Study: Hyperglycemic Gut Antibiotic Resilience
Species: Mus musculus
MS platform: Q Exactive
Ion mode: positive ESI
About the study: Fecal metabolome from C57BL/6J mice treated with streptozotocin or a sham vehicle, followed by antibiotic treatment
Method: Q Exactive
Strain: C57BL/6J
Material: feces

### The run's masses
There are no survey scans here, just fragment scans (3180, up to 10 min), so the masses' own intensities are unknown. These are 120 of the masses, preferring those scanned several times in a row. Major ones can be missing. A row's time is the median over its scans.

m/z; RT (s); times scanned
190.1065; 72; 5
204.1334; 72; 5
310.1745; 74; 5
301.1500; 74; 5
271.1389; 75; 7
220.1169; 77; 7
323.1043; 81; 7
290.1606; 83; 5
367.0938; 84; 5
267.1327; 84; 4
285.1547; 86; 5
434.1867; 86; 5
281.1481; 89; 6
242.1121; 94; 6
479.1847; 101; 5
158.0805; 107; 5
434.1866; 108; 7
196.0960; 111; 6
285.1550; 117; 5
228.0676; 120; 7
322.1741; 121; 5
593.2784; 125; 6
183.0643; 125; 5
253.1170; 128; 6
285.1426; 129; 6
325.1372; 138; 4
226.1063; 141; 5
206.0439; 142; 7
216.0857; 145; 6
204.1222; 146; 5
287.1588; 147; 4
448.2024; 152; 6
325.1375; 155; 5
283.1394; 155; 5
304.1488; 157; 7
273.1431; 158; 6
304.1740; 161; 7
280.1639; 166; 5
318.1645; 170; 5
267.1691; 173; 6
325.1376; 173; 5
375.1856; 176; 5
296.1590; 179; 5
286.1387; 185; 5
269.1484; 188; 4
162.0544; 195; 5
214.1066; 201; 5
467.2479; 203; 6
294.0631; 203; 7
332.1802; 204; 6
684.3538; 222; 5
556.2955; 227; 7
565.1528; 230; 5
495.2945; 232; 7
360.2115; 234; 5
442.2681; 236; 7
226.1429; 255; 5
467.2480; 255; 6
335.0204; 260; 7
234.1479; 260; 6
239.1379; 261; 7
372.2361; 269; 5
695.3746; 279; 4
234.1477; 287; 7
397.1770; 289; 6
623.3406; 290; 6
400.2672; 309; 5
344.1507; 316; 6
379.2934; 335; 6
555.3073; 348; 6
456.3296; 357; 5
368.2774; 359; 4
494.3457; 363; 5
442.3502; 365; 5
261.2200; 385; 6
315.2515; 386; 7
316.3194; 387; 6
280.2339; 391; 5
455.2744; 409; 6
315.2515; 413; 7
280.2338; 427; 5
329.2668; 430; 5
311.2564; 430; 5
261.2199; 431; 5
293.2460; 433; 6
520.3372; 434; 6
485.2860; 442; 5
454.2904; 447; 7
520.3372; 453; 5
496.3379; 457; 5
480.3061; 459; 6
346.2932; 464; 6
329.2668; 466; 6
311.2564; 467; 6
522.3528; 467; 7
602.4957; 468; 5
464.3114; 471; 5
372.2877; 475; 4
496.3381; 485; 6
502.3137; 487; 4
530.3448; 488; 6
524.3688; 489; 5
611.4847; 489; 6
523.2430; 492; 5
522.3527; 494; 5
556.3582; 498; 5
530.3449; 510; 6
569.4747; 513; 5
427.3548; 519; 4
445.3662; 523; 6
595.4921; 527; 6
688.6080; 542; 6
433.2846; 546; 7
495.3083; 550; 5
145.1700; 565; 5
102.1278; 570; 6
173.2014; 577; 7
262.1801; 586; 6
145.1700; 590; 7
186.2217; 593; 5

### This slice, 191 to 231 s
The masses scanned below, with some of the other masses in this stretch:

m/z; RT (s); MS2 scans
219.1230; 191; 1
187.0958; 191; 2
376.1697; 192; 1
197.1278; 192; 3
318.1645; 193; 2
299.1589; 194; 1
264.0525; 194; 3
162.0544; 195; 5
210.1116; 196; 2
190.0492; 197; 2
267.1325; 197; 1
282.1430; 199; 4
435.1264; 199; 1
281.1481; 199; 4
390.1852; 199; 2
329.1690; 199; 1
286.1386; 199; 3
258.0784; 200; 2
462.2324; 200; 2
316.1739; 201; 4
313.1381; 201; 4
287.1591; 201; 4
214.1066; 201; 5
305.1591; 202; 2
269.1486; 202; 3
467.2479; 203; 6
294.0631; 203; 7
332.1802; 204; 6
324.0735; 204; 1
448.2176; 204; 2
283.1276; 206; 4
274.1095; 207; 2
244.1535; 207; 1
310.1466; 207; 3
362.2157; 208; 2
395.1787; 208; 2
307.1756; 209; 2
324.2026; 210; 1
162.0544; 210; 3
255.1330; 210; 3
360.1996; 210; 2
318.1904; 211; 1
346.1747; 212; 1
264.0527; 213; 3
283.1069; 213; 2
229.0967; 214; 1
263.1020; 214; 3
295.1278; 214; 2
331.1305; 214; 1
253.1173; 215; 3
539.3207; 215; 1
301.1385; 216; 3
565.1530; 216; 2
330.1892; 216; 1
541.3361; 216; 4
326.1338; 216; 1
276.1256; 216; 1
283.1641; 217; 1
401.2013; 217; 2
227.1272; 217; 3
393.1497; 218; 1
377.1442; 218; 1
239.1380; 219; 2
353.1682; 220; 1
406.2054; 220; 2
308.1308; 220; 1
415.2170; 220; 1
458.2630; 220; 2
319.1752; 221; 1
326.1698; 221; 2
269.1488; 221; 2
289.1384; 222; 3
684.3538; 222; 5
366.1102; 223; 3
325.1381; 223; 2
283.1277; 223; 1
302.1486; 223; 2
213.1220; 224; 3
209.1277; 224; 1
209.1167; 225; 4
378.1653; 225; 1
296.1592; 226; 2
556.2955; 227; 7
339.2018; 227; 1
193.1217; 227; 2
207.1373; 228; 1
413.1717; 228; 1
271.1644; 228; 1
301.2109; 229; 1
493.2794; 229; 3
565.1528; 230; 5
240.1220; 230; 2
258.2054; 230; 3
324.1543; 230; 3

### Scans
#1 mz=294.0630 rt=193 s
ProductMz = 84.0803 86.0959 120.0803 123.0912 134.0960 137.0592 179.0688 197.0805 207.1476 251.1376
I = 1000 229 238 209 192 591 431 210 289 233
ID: Fragments with one fitting formula: 137.0592 C8H9O2+, 134.0960 C9H12N+, 123.0912 C7H11N2+, 120.0803 C8H10N+, 86.0959 C5H12N+, 84.0803 C5H10N+. Tentative formulas, best first: C10H16NO7S+ 0.16.

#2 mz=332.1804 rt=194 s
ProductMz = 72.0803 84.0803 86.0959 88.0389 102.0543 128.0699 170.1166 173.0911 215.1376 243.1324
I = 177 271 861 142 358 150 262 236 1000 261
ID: Ion C14H26N3O6+, likely [M+H]+ of C14H25N3O6; structure open. Estimated probability 0.95.
Peak assignments:
243.1324 C11H19N2O4+ loss of C3H7NO2
215.1376 C10H19N2O3+
173.0911 C7H13N2O3+
170.1166 C9H16NO2+
128.0699 C6H10NO2+
102.0543 C4H8NO2+
88.0389 C3H6NO2+
86.0959 C5H12N+
84.0803 C5H10N+
72.0803 C4H10N+

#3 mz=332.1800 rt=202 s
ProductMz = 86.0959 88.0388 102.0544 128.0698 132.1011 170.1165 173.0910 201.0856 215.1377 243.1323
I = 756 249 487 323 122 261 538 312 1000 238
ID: Ion C14H26N3O6+, likely [M+H]+ of C14H25N3O6; structure open. Estimated probability 0.97.
Peak assignments:
243.1323 C11H19N2O4+ loss of C3H7NO2
215.1377 C10H19N2O3+
201.0856 C8H13N2O4+
173.0910 C7H13N2O3+
170.1165 C9H16NO2+
132.1011 C6H14NO2+
128.0698 C6H10NO2+
102.0544 C4H8NO2+
88.0388 C3H6NO2+
86.0959 C5H12N+

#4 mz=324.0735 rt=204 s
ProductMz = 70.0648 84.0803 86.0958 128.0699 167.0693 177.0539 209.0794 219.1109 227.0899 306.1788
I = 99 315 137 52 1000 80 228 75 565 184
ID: Fragments with one fitting formula: 128.0699 C6H10NO2+, 86.0958 C5H12N+, 84.0803 C5H10N+, 70.0648 C4H8N+. Tentative formulas, best first: C11H18NO8S+ 0.22.

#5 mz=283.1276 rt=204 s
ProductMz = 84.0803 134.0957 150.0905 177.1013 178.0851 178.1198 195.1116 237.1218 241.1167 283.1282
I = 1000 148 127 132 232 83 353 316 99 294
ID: Ion C13H19N2O5+, likely [M+H]+ of C13H18N2O5; structure open. Estimated probability 0.97. Class: Carboxylic acids and derivatives.
Peak assignments:
283.1282 precursor
241.1167 C11H17N2O4+ loss of C2H2O
237.1218 C12H17N2O3+ loss of CH2O2
195.1116 C10H15N2O2+ loss of C3H4O3
178.0851 C10H12NO2+
177.1013 C10H13N2O+
150.0905 C9H12NO+
134.0957 C9H12N+
84.0803 C5H10N+

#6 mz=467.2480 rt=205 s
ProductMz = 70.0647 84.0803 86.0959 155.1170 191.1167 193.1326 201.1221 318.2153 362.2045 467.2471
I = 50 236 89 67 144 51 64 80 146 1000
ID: Ion formula probably C22H35N4O7+. Estimated probability 0.54.
Peak assignments:
467.2471 precursor
362.2045 C19H28N3O4+
318.2153 C18H28N3O2+
201.1221 C9H17N2O3+
193.1326 C11H17N2O+
191.1167 C11H15N2O+
155.1170 C8H15N2O+
86.0959 C5H12N+
84.0803 C5H10N+
70.0647 C4H8N+

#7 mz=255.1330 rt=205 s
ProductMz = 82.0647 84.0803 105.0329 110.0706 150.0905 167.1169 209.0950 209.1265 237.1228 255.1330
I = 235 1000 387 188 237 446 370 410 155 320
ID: Ion formula C12H19N2O4+; adduct and structure open. Estimated probability 0.97. Class: Carboxylic acids and derivatives.
Peak assignments:
255.1330 precursor
237.1228 C12H17N2O3+ loss of H2O
209.1265 C11H17N2O2+ loss of CH2O2
167.1169 C9H15N2O+ loss of C3H4O3
150.0905 C9H12NO+
105.0329 C7H5O+
84.0803 C5H10N+
82.0647 C5H8N+
Chance of each structure for C12H18N2O4 [M+H]+:
Pyridosine, Cc1cc(=O)c(O)cn1CCCCC(N)C(=O)O, p=6%
pyrraline, NC(CCCCn1c(C=O)ccc1CO)C(=O)O, p=4%
2-acetamido-6-(5-oxo-2H-pyrrol-1-yl)hexanoic acid, CC(=O)NC(CCCCN1CC=CC1=O)C(=O)O, p=4%
something else, p=86%

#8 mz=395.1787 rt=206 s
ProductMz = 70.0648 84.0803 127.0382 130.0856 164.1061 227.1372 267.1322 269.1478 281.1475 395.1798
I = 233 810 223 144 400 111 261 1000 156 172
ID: Tentative formulas, best first: C19H27N2O7+ 0.63. Top candidate: [M+H]+ of C19H26N2O7. Assuming C19H27N2O7+: assigned ions: 281.1475 C14H21N2O4+, 269.1478 C13H21N2O4+, 267.1322 C13H19N2O4+, 227.1372 C11H19N2O3+, 164.1061 C10H14NO+, 130.0856 C6H12NO2+, 127.0382 C6H7O3+, 84.0803 C5H10N+, 70.0648 C4H8N+.

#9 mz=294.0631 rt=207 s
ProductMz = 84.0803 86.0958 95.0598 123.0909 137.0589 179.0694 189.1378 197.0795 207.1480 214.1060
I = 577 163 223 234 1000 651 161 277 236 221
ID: Mass differences fit SO3 to 214.1060. Fragments with one fitting formula: 123.0909 C7H11N2+, 95.0598 C5H7N2+, 86.0958 C5H12N+, 84.0803 C5H10N+.

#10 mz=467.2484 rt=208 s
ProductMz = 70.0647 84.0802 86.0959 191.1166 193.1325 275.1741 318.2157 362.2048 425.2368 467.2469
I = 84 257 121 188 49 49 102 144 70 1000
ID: Ion formula probably C22H35N4O7+. Estimated probability 0.66. Class: Carboxylic acids and derivatives.
Peak assignments:
467.2469 precursor
425.2368 C20H33N4O6+ loss of C2H2O
362.2048 C19H28N3O4+
318.2157 C18H28N3O2+
275.1741 C16H23N2O2+
193.1325 C11H17N2O+
191.1166 C11H15N2O+
86.0959 C5H12N+
84.0802 C5H10N+
70.0647 C4H8N+
Chance of each structure for C22H34N4O7 [M+H]+:
CC(=O)NC(CCCCN=c1ccn(CCCCC(NC(C)=O)C(=O)O)c(C)c1O)C(=O)O, p=11%
something else, p=89%

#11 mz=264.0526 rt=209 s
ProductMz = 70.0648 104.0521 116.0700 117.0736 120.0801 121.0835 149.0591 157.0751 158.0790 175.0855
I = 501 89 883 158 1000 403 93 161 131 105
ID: Fragments with one fitting formula: 157.0751 C10H9N2+, 120.0801 C8H10N+, 116.0700 C5H10NO2+, 70.0648 C4H8N+. Tentative formulas, best first: C12H11ClN3O2+ 0.12.

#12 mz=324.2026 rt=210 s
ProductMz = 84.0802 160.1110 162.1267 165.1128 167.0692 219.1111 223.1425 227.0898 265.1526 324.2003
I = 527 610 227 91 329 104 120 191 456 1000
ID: Fragments with one fitting formula: 162.1267 C11H16N+, 160.1110 C11H14N+, 84.0802 C5H10N+.

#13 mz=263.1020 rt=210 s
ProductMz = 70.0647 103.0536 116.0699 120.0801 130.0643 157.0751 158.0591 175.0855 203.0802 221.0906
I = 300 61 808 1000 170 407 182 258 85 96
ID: Ion C13H15N2O4+, likely [M+H]+ of C13H14N2O4; structure open. Estimated probability 0.72.
Peak assignments:
221.0906 C11H13N2O3+ loss of C2H2O
203.0802 C11H11N2O2+ loss of C2H4O2
175.0855 C10H11N2O+ loss of C3H4O3
158.0591 C10H8NO+
157.0751 C10H9N2+
130.0643 C9H8N+
120.0801 C8H10N+
116.0699 C5H10NO2+
103.0536 C8H7+
70.0647 C4H8N+
Chance of each structure for C13H14N2O4 [M+H]+:
CC(=O)N1C(C(=O)O)CC2(O)c3ccccc3NC12, p=16%
something else, p=84%

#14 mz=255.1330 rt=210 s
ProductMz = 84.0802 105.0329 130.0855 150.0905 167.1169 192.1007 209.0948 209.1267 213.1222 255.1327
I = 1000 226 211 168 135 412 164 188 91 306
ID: Ion formula C12H19N2O4+; adduct and structure open. Estimated probability 0.94. Class: Carboxylic acids and derivatives. A better scan would help confirm this.
Peak assignments:
255.1327 precursor
213.1222 C10H17N2O3+ loss of C2H2O
209.1267 C11H17N2O2+ loss of CH2O2
192.1007 C11H14NO2+ loss of CH5NO2
167.1169 C9H15N2O+ loss of C3H4O3
150.0905 C9H12NO+
130.0855 C6H12NO2+
105.0329 C7H5O+
84.0802 C5H10N+
Chance of each structure for C12H18N2O4 [M+H]+:
Pyridosine, Cc1cc(=O)c(O)cn1CCCCC(N)C(=O)O, p=5%
pyrraline, NC(CCCCn1c(C=O)ccc1CO)C(=O)O, p=3%
2-acetamido-6-(5-oxo-2H-pyrrol-1-yl)hexanoic acid, CC(=O)NC(CCCCN1CC=CC1=O)C(=O)O, p=3%
something else, p=89%

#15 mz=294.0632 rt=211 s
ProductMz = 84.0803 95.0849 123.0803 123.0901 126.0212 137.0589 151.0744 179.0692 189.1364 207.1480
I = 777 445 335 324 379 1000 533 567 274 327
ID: Fragments with one fitting formula: 123.0803 C8H11O+, 95.0849 C7H11+, 84.0803 C5H10N+. Tentative formulas, best first: C10H16NO7S+ 0.11.

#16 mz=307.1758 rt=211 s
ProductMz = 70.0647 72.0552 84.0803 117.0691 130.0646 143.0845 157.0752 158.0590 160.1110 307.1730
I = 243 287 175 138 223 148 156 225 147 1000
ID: Ion formula probably C15H23N4O3+. A better scan would help confirm this. Estimated probability 0.69.
Peak assignments:
307.1730 precursor
160.1110 C11H14N+
158.0590 C10H8NO+
157.0752 C10H9N2+
143.0845 C11H11+
130.0646 C9H8N+
117.0691 C9H9+
84.0803 C5H10N+
70.0647 C4H8N+

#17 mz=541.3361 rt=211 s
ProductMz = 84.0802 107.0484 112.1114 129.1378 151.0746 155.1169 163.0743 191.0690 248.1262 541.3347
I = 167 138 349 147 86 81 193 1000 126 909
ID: Ion C30H45N4O5+, likely [M+H]+ of C30H44N4O5; structure open. Estimated probability 0.90.
Peak assignments:
541.3347 precursor
248.1262 C14H18NO3+
191.0690 C11H11O3+
163.0743 C10H11O2+
155.1169 C8H15N2O+
151.0746 C9H11O2+
129.1378 C7H17N2+
112.1114 C7H14N+
107.0484 C7H7O+
84.0802 C5H10N+

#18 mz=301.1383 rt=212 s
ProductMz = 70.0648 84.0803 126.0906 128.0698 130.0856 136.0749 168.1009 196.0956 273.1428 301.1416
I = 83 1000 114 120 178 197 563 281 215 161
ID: Ion formula C13H21N2O6+; adduct and structure open. This ion alone may not settle the call. Estimated probability 0.96.
Peak assignments:
273.1428 C12H21N2O5+ loss of CO
196.0956 C10H14NO3+
168.1009 C9H14NO2+
136.0749 C8H10NO+
130.0856 C6H12NO2+
128.0698 C6H10NO2+
126.0906 C7H12NO+
84.0803 C5H10N+
70.0648 C4H8N+

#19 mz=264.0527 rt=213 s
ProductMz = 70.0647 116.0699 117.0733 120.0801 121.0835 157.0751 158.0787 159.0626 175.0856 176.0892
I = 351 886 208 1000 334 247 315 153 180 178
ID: Fragments with one fitting formula: 157.0751 C10H9N2+, 120.0801 C8H10N+, 116.0699 C5H10NO2+, 70.0647 C4H8N+.

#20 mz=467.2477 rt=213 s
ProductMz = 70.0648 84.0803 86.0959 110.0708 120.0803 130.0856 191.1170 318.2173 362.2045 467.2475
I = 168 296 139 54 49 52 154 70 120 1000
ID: Ion formula probably C22H35N4O7+. Estimated probability 0.66.
Peak assignments:
467.2475 precursor
362.2045 C19H28N3O4+
318.2173 C20H30O3+•
191.1170 C11H15N2O+
130.0856 C6H12NO2+
120.0803 C8H10N+
110.0708 C5H8N3+
86.0959 C5H12N+
84.0803 C5H10N+
70.0648 C4H8N+
Chance of each structure for C22H34N4O7 [M+H]+:
CC(=O)NC(CCCCN=c1ccn(CCCCC(NC(C)=O)C(=O)O)c(C)c1O)C(=O)O, p=11%
something else, p=89%

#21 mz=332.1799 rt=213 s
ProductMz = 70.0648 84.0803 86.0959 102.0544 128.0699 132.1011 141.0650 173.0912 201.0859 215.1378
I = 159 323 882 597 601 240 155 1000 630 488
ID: Ion C14H26N3O6+, likely [M+H]+ of C14H25N3O6; structure open. Estimated probability 0.95.
Peak assignments:
215.1378 C10H19N2O3+
201.0859 C8H13N2O4+
173.0912 C7H13N2O3+
141.0650 C6H9N2O2+
132.1011 C6H14NO2+
128.0699 C6H10NO2+
102.0544 C4H8NO2+
86.0959 C5H12N+
84.0803 C5H10N+
70.0648 C4H8N+

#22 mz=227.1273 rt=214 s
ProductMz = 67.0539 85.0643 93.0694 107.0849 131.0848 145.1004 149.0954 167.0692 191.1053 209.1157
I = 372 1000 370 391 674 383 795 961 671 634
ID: Mass differences fit H2O to 209.1157, 2 H2O to 191.1053. Fragments with one fitting formula: 149.0954 C10H13O+, 107.0849 C8H11+, 93.0694 C7H9+, 85.0643 C5H9O+, 67.0539 C5H7+.

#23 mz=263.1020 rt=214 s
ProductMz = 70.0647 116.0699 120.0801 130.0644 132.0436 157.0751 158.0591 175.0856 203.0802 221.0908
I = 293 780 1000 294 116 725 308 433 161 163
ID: Ion C13H15N2O4+, likely [M+H]+ of C13H14N2O4; structure open. Estimated probability 0.72.
Peak assignments:
221.0908 C11H13N2O3+ loss of C2H2O
203.0802 C11H11N2O2+ loss of C2H4O2
175.0856 C10H11N2O+ loss of C3H4O3
158.0591 C10H8NO+
157.0751 C10H9N2+
132.0436 C8H6NO+
130.0644 C9H8N+
120.0801 C8H10N+
116.0699 C5H10NO2+
70.0647 C4H8N+
Chance of each structure for C13H14N2O4 [M+H]+:
CC(=O)N1C(C(=O)O)CC2(O)c3ccccc3NC12, p=16%
something else, p=84%

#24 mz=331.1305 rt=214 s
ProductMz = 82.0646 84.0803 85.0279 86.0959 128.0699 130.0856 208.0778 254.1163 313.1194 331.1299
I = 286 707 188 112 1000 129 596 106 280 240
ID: Ion formula C14H23N2O5S+; adduct and structure open. Estimated probability 0.94.
Peak assignments:
331.1299 precursor
313.1194 C14H21N2O4S+ loss of H2O
208.0778 C11H14NOS+
130.0856 C6H12NO2+
128.0699 C6H10NO2+
86.0959 C5H12N+
85.0279 C4H5O2+
84.0803 C5H10N+
82.0646 C5H8N+

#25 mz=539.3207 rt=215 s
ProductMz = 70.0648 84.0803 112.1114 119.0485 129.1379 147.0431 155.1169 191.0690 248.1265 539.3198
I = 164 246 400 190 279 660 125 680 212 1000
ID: Ion C30H43N4O5+, likely [M+H]+ of C30H42N4O5; structure open. Estimated probability 0.94.
Peak assignments:
539.3198 precursor
248.1265 C14H18NO3+
191.0690 C11H11O3+
155.1169 C8H15N2O+
147.0431 C9H7O2+
129.1379 C7H17N2+
119.0485 C8H7O+
112.1114 C7H14N+
84.0803 C5H10N+
70.0648 C4H8N+

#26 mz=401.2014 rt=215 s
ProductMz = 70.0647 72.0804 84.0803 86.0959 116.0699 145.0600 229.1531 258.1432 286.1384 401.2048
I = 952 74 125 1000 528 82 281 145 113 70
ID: Ion C17H29N4O7+, likely [M+H]+ of C17H28N4O7; structure open. Estimated probability 0.95.
Peak assignments:
401.2048 precursor
286.1384 C12H20N3O5+
258.1432 C11H20N3O4+
229.1531 C11H21N2O3+
145.0600 C5H9N2O3+
116.0699 C5H10NO2+
86.0959 C5H12N+
84.0803 C5H10N+
72.0804 C4H10N+
70.0647 C4H8N+

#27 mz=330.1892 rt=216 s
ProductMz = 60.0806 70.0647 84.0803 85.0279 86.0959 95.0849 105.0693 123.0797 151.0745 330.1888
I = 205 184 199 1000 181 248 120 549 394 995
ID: [M+H]+ of CAR 9:2;O2, C16H27NO6 (rule-based lipid annotation).
Peak assignments:
330.1888 precursor
151.0745 C9H11O2+
123.0797 C8H11O+
105.0693 C8H9+
95.0849 C7H11+
86.0959 C5H12N+
85.0279 C4H5O2+
84.0803 C5H10N+
70.0647 C4H8N+
60.0806 C3H10N+

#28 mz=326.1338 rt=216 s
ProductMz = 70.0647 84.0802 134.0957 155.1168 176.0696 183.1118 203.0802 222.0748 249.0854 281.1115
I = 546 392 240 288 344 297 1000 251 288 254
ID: Ion formula probably C14H20N3O6+. Estimated probability 0.78.
Peak assignments:
281.1115 C13H17N2O5+ loss of CH3NO
249.0854 C12H13N2O4+ loss of C2H7NO2
222.0748 C11H12NO4+
203.0802 C11H11N2O2+
183.1118 C9H15N2O2+
176.0696 C10H10NO2+
155.1168 C8H15N2O+
134.0957 C9H12N+
84.0802 C5H10N+
70.0647 C4H8N+

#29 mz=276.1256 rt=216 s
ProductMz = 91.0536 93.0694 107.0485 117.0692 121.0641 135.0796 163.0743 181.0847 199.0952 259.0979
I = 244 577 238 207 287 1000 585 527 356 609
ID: Ion C12H22NO4S+, likely [M+NH4]+ of C12H18O4S; structure open. Estimated probability 0.80.
Peak assignments:
259.0979 C12H19O4S+ loss of NH3
199.0952 C10H15O4+ loss of C2H7NS
181.0847 C10H13O3+
163.0743 C10H11O2+
135.0796 C9H11O+
121.0641 C8H9O+
117.0692 C9H9+
107.0485 C7H7O+
93.0694 C7H9+
91.0536 C7H7+

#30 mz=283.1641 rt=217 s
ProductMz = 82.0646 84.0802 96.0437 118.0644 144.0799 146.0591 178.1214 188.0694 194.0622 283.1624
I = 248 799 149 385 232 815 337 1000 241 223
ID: Ion C14H23N2O4+, likely [M+H]+ of C14H22N2O4; structure open. Estimated probability 0.82.
Peak assignments:
283.1624 precursor
188.0694 C11H10NO2+
178.1214 C11H16NO+
146.0591 C9H8NO+
144.0799 C10H10N+
118.0644 C8H8N+
96.0437 C5H6NO+
84.0802 C5H10N+
82.0646 C5H8N+
Chance of each structure for C14H22N2O4 [M+H]+:
C#CCCCC(=O)NCCCCC(NC(C)=O)C(=O)O (in silico), p=12%
CC(=O)NC(CCCCN1CCC=C(C=O)C1)C(=O)O, p=3%
something else, p=85%

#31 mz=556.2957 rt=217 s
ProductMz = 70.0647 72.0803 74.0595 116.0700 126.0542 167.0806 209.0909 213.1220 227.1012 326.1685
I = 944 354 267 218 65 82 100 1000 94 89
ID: Ion C25H42N5O9+, likely [M+H]+ of C25H41N5O9; structure open. Estimated probability 0.99. Class: Polypeptides.
Peak assignments:
326.1685 C15H24N3O5+
227.1012 C10H15N2O4+
213.1220 C10H17N2O3+
209.0909 C10H13N2O3+
167.0806 C8H11N2O2+
126.0542 C6H8NO2+
116.0700 C5H10NO2+
74.0595 C3H8NO+
72.0803 C4H10N+
70.0647 C4H8N+
Chance of each structure for C25H41N5O9 [M+H]+:
CC(=O)NC(C(=O)NC(C(=O)NC(C(=O)N1CCCC1C(=O)N1CCCC1C(=O)O)C(C)C)C(C)O)C(C)O (in silico), p=20%
something else, p=80%

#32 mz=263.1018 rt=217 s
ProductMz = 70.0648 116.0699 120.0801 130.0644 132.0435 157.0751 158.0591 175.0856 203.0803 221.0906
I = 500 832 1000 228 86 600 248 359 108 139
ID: Ion formula C13H15N2O4+; adduct and structure open. Estimated probability 0.92.
Peak assignments:
221.0906 C11H13N2O3+ loss of C2H2O
203.0803 C11H11N2O2+ loss of C2H4O2
175.0856 C10H11N2O+ loss of C3H4O3
158.0591 C10H8NO+
157.0751 C10H9N2+
132.0435 C8H6NO+
130.0644 C9H8N+
120.0801 C8H10N+
116.0699 C5H10NO2+
70.0648 C4H8N+

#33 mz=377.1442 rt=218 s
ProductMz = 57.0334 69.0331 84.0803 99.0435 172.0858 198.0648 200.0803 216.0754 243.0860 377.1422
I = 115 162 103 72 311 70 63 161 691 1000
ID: C17H20N4O6, seen as [M+H]+. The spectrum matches Riboflavin, Cc1cc2nc3c(=O)[nH]c(=O)nc-3n(CC(O)C(O)C(O)CO)c2cc1C (MSI level 2). No standard was run, so an isomer is possible. Class: Organoheterocyclic compounds > Pteridines and derivatives.
Peak assignments:
377.1422 precursor
243.0860 C12H11N4O2+ from *n1c2nc(=O)[nH]c(=O)c-2nc2cc(C)c(C)cc21
216.0754 C11H10N3O2+
200.0803 C11H10N3O+
198.0648 C11H8N3O+
172.0858 C10H10N3+
99.0435 C5H7O2+
69.0331 C4H5O+
57.0334 C3H5O+

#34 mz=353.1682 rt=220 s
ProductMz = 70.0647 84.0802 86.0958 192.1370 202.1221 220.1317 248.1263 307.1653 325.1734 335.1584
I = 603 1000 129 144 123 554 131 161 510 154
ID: Ion formula probably C17H25N2O6+. Estimated probability 0.78.
Peak assignments:
335.1584 C17H23N2O5+ loss of H2O
325.1734 C16H25N2O5+ loss of CO
248.1263 C14H18NO3+
220.1317 C13H18NO2+
202.1221 C13H16NO+
192.1370 C12H18NO+
86.0958 C5H12N+
84.0802 C5H10N+
70.0647 C4H8N+

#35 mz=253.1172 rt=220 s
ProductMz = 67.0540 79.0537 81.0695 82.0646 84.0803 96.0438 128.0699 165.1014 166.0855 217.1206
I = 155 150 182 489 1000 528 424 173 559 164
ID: Ion formula C12H17N2O4+; adduct and structure open. Estimated probability 0.95.
Peak assignments:
166.0855 C9H12NO2+ loss of C3H5NO2
165.1014 C9H13N2O+ loss of C3H4O3
128.0699 C6H10NO2+
96.0438 C5H6NO+
84.0803 C5H10N+
82.0646 C5H8N+
81.0695 C6H9+
79.0537 C6H7+
67.0540 C5H7+

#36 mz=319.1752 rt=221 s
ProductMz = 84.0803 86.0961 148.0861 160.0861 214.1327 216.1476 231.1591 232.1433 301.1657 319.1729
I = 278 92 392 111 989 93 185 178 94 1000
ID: Ion formula probably C16H23N4O3+. This ion alone may not settle the call. Estimated probability 0.87.
Peak assignments:
319.1729 precursor
232.1433 C13H18N3O+ loss of C3H5NO2
231.1591 C13H19N4+ loss of C3H4O3
216.1476 C13H18N3+
214.1327 C13H16N3+
160.0861 C9H10N3+
148.0861 C8H10N3+
86.0961 C5H12N+
84.0803 C5H10N+

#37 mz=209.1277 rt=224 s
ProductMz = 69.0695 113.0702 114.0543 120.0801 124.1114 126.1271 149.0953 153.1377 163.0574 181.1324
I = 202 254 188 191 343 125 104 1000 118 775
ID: Ion formula probably C11H17N2O2+. The call may need more than this one scan. Estimated probability 0.72.
Peak assignments:
181.1324 C10H17N2O+ loss of CO
153.1377 C9H17N2+ loss of C2O2
149.0953 C10H13O+ loss of CH4N2O
126.1271 C8H16N+ loss of C3HNO2
124.1114 C8H14N+ loss of C3H3NO2
120.0801 C8H10N+ loss of C3H7NO2
114.0543 C5H8NO2+ loss of C6H9N
113.0702 C5H9N2O+ loss of C6H8O
69.0695 C5H9+

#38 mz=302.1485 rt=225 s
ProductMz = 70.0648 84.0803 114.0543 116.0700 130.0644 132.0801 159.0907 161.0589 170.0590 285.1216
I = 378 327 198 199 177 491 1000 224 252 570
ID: [M+H]+ of C16H19N3O3; probably trp-pro, NC(Cc1c[nH]c2ccccc12)C(=O)N1CCCC1C(=O)O or a near isomer. Estimated probability 0.78. Class: Carboxylic acids and derivatives.
Peak assignments:
285.1216 C16H17N2O3+ loss of NH3
170.0590 C11H8NO+
161.0589 C10H9O2+
159.0907 C10H11N2+
132.0801 C9H10N+
130.0644 C9H8N+
116.0700 C5H10NO2+
114.0543 C5H8NO2+
84.0803 C5H10N+
70.0648 C4H8N+

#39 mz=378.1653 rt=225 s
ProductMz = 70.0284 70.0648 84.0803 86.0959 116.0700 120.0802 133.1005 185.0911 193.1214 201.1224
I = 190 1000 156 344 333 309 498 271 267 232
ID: Tentatively Asp-Phe-Pro, NC(CC(=O)O)C(=O)NC(Cc1ccccc1)C(=O)N1CCCC1C(=O)O or a related isomer (C18H23N3O6, [M+H]+). Estimated probability 0.68.
Peak assignments:
201.1224 C9H17N2O3+
193.1214 C12H17O2+
185.0911 C8H13N2O3+
133.1005 C10H13+
120.0802 C8H10N+
116.0700 C5H10NO2+
86.0959 C5H12N+
84.0803 C5H10N+
70.0648 C4H8N+
70.0284 C3H4NO+

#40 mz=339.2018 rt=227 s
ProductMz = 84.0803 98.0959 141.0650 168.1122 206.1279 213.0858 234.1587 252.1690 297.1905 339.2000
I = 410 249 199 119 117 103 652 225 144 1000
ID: Mass differences fit C2H2O to 297.1905. Tentative formulas, best first: C16H27N4O4+ 0.82. Top candidate: [M+H]+ of C16H26N4O4. Assuming C16H27N4O4+: peaks explained: 297.1905 C14H25N4O3+, 252.1690 C13H22N3O2+, 234.1587 C13H20N3O+, 213.0858 C9H13N2O4+, 206.1279 C11H16N3O+, 168.1122 C8H14N3O+, 141.0650 C6H9N2O2+, 98.0959 C6H12N+, 84.0803 C5H10N+.

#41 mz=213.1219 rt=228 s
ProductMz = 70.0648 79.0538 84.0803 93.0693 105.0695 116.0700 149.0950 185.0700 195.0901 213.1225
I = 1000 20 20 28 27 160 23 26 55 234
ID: Tentatively Pro-Pro, O=C(O)C1CCCN1C(=O)C1CCCN1 or a related isomer (C10H16N2O3, [M+H]+). Estimated probability 0.56. Class: Carboxylic acids and derivatives.
Peak assignments:
213.1225 precursor
116.0700 C5H10NO2+ loss of C5H7NO
70.0648 C4H8N+

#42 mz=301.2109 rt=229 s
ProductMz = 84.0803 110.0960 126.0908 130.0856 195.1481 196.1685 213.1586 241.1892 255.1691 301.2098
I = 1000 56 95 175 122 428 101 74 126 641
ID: Ion C15H29N2O4+, likely [M+H]+ of C15H28N2O4; structure open. Estimated probability 0.89. Class: Carboxylic acids and derivatives.
Peak assignments:
301.2098 precursor
255.1691 C13H23N2O3+ loss of C2H6O
241.1892 C13H25N2O2+ loss of C2H4O2
213.1586 C11H21N2O2+ loss of C4H8O2
196.1685 C12H22NO+
195.1481 C11H19N2O+
130.0856 C6H12NO2+
126.0908 C7H12NO+
110.0960 C7H12N+
84.0803 C5H10N+
Chance of each structure for C15H28N2O4 [M+H]+:
CCCCCCC(=O)NCCCCC(NC(C)=O)C(=O)O (in silico), p=18%
CCCCCCC(=O)NC(CCCCNC(C)=O)C(=O)O (in silico), p=4%
something else, p=78%

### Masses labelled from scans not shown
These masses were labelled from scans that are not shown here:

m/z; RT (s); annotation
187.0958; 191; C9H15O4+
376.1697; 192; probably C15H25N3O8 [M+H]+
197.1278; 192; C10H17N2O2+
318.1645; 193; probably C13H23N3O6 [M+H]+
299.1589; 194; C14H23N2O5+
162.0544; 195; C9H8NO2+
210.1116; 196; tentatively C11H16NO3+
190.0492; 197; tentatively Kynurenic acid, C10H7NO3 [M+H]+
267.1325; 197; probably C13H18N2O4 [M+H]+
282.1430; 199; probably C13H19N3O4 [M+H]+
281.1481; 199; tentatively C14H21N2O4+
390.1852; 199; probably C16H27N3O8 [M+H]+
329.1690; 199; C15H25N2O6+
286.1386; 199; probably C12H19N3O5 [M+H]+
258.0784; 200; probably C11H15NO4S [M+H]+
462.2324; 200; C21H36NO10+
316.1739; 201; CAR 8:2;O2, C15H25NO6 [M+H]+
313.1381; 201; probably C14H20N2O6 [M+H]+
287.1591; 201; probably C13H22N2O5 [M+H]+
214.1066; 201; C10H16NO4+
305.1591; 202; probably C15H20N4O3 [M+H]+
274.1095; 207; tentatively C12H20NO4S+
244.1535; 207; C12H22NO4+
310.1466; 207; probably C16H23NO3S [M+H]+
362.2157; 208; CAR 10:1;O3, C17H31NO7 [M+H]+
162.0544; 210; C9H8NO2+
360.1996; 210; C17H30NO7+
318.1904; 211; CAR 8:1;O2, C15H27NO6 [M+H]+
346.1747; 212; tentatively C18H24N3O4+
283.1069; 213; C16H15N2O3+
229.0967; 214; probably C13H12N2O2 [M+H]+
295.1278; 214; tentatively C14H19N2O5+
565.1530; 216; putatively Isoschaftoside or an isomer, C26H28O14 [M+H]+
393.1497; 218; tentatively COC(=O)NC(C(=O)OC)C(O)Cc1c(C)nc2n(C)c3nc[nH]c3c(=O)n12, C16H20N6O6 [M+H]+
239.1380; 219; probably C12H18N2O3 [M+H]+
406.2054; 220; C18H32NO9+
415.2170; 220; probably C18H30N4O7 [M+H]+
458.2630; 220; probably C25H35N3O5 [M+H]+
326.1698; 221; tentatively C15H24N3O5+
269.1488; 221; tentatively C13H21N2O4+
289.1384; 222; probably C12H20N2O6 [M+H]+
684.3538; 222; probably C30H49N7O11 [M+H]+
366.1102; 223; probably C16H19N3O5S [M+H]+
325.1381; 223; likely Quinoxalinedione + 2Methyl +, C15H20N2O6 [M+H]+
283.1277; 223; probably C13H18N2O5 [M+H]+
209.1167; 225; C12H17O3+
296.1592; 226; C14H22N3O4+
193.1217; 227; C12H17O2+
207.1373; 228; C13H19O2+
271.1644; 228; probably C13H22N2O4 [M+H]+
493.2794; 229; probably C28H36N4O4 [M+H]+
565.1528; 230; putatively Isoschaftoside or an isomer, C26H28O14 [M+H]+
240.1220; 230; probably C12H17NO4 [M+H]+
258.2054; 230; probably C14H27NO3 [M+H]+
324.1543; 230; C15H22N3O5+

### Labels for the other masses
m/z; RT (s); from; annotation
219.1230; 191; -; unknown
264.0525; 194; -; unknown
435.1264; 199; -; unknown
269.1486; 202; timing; probably [M+H-H2O]+ of the molecule that gives 287.1591 (C13H22N2O5)
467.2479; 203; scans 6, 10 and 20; tentatively C22H35N4O7+
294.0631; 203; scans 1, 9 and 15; unknown
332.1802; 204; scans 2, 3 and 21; probably C14H25N3O6 [M+H]+
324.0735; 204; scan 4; unknown
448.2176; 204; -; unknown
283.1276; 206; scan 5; probably C13H18N2O5 [M+H]+
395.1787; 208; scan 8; unknown
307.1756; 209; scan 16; tentatively C15H23N4O3+
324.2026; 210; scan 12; unknown
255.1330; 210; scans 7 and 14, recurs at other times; C12H19N2O4+ (perhaps background, or a peak's tail)
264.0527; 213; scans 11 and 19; unknown
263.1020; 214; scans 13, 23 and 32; probably C13H14N2O4 [M+H]+
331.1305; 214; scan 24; C14H23N2O5S+
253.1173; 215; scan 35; C12H17N2O4+
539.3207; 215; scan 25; probably C30H42N4O5 [M+H]+
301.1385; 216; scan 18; probably C13H21N2O6+
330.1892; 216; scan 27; CAR 9:2;O2, C16H27NO6 [M+H]+
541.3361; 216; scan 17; probably C30H44N4O5 [M+H]+
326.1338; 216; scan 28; tentatively C14H20N3O6+
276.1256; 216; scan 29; probably C12H18O4S [M+NH4]+
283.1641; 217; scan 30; probably C14H22N2O4 [M+H]+
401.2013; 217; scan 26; probably C17H28N4O7 [M+H]+
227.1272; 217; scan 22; unknown
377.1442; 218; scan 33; putatively Riboflavin, C17H20N4O6 [M+H]+
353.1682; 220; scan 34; tentatively C17H25N2O6+
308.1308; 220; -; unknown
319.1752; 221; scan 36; tentatively C16H23N4O3+
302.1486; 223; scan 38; likely trp-pro or an isomer, C16H19N3O3 [M+H]+
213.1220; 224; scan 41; tentatively Pro-Pro or an isomer, C10H16N2O3 [M+H]+
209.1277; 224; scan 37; tentatively C11H17N2O2+
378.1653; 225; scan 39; tentatively Asp-Phe-Pro or an isomer, C18H23N3O6 [M+H]+
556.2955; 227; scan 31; probably C25H41N5O9 [M+H]+
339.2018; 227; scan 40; unknown
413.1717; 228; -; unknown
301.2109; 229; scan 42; probably C15H28N2O4 [M+H]+

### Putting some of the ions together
- At 201 s, 2 masses probably come from one molecule, C13H22N2O5: 287.1591 [M+H]+ and 269.1486 [M+H-H2O]+.